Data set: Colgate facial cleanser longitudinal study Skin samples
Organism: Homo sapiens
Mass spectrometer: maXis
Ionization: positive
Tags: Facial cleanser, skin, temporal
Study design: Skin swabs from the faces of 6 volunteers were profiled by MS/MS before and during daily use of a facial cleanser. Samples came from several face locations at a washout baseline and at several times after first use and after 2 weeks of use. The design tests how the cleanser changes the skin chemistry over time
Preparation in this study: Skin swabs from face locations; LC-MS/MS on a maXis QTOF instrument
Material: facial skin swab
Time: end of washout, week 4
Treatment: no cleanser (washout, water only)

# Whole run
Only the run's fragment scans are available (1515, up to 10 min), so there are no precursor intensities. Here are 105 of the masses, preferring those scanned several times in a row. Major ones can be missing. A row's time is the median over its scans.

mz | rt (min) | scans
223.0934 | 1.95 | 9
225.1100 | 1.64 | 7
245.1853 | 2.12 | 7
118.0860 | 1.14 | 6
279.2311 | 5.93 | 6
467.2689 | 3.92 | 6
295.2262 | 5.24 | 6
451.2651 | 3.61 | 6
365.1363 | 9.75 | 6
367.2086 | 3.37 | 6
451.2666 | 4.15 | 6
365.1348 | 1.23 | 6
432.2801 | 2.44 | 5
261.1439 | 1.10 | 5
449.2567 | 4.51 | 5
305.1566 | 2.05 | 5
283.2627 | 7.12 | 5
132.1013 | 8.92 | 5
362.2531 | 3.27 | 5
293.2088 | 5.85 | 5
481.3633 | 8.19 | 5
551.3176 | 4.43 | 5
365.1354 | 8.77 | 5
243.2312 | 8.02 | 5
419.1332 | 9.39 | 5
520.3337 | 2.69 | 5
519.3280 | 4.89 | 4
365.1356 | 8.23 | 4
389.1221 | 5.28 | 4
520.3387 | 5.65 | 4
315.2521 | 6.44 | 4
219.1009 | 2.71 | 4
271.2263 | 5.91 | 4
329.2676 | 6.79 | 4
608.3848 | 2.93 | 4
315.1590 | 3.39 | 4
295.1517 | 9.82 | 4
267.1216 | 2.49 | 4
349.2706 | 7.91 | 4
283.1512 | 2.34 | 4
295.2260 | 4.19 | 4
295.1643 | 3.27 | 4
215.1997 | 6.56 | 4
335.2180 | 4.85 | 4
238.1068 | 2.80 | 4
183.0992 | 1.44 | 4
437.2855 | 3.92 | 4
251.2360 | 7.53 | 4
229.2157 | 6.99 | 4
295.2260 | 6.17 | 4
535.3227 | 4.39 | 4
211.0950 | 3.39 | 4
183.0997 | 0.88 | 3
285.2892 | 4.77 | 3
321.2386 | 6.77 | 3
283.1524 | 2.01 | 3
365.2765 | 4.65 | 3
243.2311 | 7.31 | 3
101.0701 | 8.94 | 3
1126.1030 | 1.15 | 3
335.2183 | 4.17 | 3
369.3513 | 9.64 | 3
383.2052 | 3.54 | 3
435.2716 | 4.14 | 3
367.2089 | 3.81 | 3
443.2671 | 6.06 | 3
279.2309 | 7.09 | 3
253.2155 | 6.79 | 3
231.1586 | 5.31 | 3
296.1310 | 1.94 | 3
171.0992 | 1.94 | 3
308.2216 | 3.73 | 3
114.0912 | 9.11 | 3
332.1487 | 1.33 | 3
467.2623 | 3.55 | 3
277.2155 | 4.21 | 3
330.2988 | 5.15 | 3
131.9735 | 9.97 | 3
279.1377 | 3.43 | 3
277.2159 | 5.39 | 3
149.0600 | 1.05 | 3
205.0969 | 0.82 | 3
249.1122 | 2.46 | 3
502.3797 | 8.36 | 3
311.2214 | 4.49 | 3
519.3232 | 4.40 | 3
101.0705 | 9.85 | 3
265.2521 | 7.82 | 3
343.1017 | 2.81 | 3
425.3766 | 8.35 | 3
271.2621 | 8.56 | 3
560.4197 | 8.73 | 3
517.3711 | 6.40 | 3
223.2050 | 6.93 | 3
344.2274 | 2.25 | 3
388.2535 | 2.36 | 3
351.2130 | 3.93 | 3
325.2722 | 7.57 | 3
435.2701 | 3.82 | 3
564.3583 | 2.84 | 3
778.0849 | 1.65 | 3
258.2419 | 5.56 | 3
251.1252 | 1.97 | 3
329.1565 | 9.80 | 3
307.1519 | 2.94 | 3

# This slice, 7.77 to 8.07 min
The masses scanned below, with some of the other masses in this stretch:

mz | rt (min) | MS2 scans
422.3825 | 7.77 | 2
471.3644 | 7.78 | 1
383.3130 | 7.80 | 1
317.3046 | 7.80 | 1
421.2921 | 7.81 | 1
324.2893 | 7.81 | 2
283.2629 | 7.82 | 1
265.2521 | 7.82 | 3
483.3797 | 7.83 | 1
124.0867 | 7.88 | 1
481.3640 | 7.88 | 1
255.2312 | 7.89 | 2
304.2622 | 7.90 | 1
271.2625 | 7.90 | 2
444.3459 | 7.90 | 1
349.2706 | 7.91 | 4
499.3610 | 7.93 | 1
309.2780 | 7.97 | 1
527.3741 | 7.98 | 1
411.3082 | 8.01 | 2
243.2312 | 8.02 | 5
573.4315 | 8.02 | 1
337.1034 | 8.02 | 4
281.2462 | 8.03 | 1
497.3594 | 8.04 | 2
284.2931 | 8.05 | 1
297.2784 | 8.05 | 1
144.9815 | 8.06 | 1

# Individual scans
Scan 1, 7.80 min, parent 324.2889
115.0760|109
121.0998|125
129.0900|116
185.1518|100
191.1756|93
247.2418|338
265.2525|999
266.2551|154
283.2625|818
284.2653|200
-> Ion formula probably C20H38NO2+. (p = 0.64).
Assigned peaks: m/z 283.2625 C18H35O2+ (C2H3N lost); m/z 265.2525 C18H33O+ (C2H5NO lost); m/z 247.2418 C18H31+ (C2H7NO2 lost); m/z 185.1518 C11H21O2+; m/z 129.0900 C7H13O2+; m/z 121.0998 C9H13+; m/z 115.0760 C6H11O2+

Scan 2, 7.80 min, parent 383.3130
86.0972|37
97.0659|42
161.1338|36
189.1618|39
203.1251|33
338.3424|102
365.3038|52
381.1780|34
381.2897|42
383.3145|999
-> Losses from the precursor: H2O to 365.3038. Small ions: 97.0659 C6H9O+, 86.0972 C5H12N+. Commonly read as 86.0972 (leucine or isoleucine immonium), though other structures fit. No confident formula. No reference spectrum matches.

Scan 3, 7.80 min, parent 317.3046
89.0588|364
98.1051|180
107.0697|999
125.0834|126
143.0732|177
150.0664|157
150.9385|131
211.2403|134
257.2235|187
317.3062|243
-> Ion formula probably C19H41O3+.

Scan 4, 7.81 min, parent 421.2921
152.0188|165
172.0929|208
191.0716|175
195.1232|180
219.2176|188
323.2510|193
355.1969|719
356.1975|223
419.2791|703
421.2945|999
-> Ion formula probably C23H42NaO5+. Another ion of the same compound would help confirm this.

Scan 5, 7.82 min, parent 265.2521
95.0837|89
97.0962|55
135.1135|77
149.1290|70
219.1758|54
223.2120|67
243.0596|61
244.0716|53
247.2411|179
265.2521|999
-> The ion is C18H33O+.

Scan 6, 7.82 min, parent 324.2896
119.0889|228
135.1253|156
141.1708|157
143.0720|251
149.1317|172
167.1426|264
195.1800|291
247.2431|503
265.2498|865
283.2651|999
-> Ion formula probably C20H38NO2+. A better scan would help confirm this.

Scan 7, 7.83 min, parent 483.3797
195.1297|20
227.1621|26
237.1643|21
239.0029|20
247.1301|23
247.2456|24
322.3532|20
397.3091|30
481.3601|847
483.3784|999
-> Ion formula probably C30H52NaO3+. A better scan would help confirm this.

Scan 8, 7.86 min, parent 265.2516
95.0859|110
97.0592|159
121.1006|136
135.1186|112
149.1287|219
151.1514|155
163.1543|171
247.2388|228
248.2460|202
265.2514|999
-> The ion is C18H33O+. A better scan would help confirm this.

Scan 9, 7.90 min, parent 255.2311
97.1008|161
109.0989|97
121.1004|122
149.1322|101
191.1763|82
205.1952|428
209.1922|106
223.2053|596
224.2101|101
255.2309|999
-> The ion is C16H31O2+. A better scan would help confirm this. (p = 0.96).
Assigned peaks: m/z 255.2309 precursor; m/z 223.2053 C15H27O+ (CH4O lost); m/z 205.1952 C15H25+; m/z 121.1004 C9H13+; m/z 97.1008 C7H13+

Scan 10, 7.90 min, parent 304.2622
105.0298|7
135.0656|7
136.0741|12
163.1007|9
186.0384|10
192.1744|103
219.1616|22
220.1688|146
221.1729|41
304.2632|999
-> Ion C20H34NO+, likely [M+H]+ of C20H33NO; structure open. (p = 0.83).
Assigned peaks: m/z 304.2632 precursor; m/z 220.1688 C14H22NO+ (C6H12 lost); m/z 192.1744 C13H22N+
Chance of each structure for C20H33NO [M+H]+: 4-(dihexylamino)-2-methylbenzaldehyde, CCCCCCN(CCCCCC)c1ccc(C=O)c(C)c1: 50%; 1-[4-(dihexylamino)phenyl]ethenol, C=C(O)c1ccc(N(CCCCCC)CCCCCC)cc1: 5%; not listed: 45%

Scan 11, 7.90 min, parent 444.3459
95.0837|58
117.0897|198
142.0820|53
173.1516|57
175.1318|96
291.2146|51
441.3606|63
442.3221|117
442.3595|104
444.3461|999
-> Ion formula probably C28H46NO3+. A better scan would help confirm this.

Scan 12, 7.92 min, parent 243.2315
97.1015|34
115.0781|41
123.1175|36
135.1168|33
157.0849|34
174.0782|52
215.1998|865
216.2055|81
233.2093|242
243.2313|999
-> Ion C15H31O2+, likely [M+H]+ of C15H30O2; structure open. A better scan would help confirm this. (p = 0.82).
Assigned peaks: m/z 243.2313 precursor; m/z 215.1998 C13H27O2+ (C2H4 lost); m/z 123.1175 C9H15+
Chance of each structure for C15H30O2 [M+H]+: Methyl tetradecanoate, CCCCCCCCCCCCCC(=O)OC: 19%; Ethyl tridecanoate, CCCCCCCCCCCCC(=O)OCC: 7%; propionyl dodecanoate, CCCCCCCCCCCC(=O)OCCC: 3%; not listed: 71%

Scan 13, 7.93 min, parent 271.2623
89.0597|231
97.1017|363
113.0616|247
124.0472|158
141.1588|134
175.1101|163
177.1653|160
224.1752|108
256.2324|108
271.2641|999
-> Ion formula probably C17H35O2+.

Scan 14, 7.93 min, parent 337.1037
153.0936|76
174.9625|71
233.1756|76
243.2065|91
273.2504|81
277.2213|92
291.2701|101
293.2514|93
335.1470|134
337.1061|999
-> Ion formula probably C18H18NaO5+. A better scan would help confirm this.

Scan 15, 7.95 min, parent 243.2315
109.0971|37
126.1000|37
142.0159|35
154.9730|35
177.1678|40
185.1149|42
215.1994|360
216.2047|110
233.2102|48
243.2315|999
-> Ion formula probably C15H31O2+. A better scan would help confirm this. (p = 0.84).
Assigned peaks: m/z 243.2315 precursor; m/z 215.1994 C13H27O2+ (C2H4 lost)
Chance of each structure for C15H30O2 [M+H]+: Ethyl tridecanoate, CCCCCCCCCCCCC(=O)OCC: 20%; butyl undecanoate, CCCCCCCCCCC(=O)OCCCC: 9%; Hexyl nonanoate, CCCCCCCCC(=O)OCCCCCC: 9%; 2-methylpropyl undecanoate, CCCCCCCCCCC(=O)OCC(C)C: 5%; not listed: 57%

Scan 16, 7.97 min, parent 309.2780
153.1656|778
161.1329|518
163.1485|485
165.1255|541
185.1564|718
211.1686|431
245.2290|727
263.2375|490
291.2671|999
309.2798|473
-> The ion is C20H37O2+.

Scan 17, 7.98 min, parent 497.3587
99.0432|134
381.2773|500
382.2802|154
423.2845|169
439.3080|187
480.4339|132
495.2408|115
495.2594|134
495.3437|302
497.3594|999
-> The ion is C30H50NaO4+. A better scan would help confirm this.

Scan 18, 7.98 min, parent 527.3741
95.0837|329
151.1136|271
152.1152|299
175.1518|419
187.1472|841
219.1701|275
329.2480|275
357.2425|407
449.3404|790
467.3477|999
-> Ion formula probably C33H51O5+.

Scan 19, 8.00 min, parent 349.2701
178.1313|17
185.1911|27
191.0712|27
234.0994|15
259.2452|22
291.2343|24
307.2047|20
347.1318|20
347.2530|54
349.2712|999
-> Ion formula probably C22H37O3+. A better scan would help confirm this.

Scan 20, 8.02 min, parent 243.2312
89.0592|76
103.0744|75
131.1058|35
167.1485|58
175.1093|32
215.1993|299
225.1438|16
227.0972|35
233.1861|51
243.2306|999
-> Ion C15H31O2+, likely [M+H]+ of C15H30O2; structure open. (p = 0.87). Class: Fatty Acyls.
Assigned peaks: m/z 243.2306 precursor; m/z 215.1993 C13H27O2+ (C2H4 lost); m/z 131.1058 C7H15O2+; m/z 103.0744 C5H11O2+
Chance of each structure for C15H30O2 [M+H]+: Ethyl tridecanoate, CCCCCCCCCCCCC(=O)OCC: 26%; Methyl tetradecanoate, CCCCCCCCCCCCCC(=O)OC: 11%; not listed: 63%

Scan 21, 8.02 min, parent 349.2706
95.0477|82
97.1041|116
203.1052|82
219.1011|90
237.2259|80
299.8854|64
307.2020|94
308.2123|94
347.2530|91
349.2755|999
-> Ion formula probably C22H37O3+. A better scan would help confirm this.

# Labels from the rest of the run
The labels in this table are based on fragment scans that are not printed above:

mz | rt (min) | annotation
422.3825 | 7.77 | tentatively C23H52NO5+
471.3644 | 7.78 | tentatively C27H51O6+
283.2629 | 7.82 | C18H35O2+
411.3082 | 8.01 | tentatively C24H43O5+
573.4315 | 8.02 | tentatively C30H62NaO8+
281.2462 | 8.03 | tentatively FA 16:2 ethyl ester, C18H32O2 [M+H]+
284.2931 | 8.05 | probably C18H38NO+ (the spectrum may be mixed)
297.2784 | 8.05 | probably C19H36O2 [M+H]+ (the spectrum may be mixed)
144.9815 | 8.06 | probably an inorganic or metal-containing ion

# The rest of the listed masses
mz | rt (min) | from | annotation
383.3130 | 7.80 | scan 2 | unlabelled
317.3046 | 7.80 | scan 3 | tentatively C19H41O3+
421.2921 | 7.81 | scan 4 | tentatively C23H42NaO5+
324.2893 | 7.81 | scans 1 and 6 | tentatively C20H38NO2+
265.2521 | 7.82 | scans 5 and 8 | probably C18H33O+
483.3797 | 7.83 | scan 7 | tentatively C30H52NaO3+
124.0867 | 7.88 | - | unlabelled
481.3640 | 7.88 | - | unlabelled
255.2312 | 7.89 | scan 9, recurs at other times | probably C16H31O2+ (perhaps background, or a peak's tail)
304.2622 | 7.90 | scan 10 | probably C20H33NO [M+H]+
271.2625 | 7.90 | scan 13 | tentatively C17H35O2+
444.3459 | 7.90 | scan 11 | tentatively C28H46NO3+
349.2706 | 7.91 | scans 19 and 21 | tentatively C22H37O3+
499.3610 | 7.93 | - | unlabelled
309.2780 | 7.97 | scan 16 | probably C20H37O2+
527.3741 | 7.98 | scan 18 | tentatively C33H51O5+
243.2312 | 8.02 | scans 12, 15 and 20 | probably C15H30O2 [M+H]+
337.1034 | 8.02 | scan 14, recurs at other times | tentatively C18H18NaO5+ (perhaps background, or a peak's tail)
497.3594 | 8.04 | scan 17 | probably C30H50NaO4+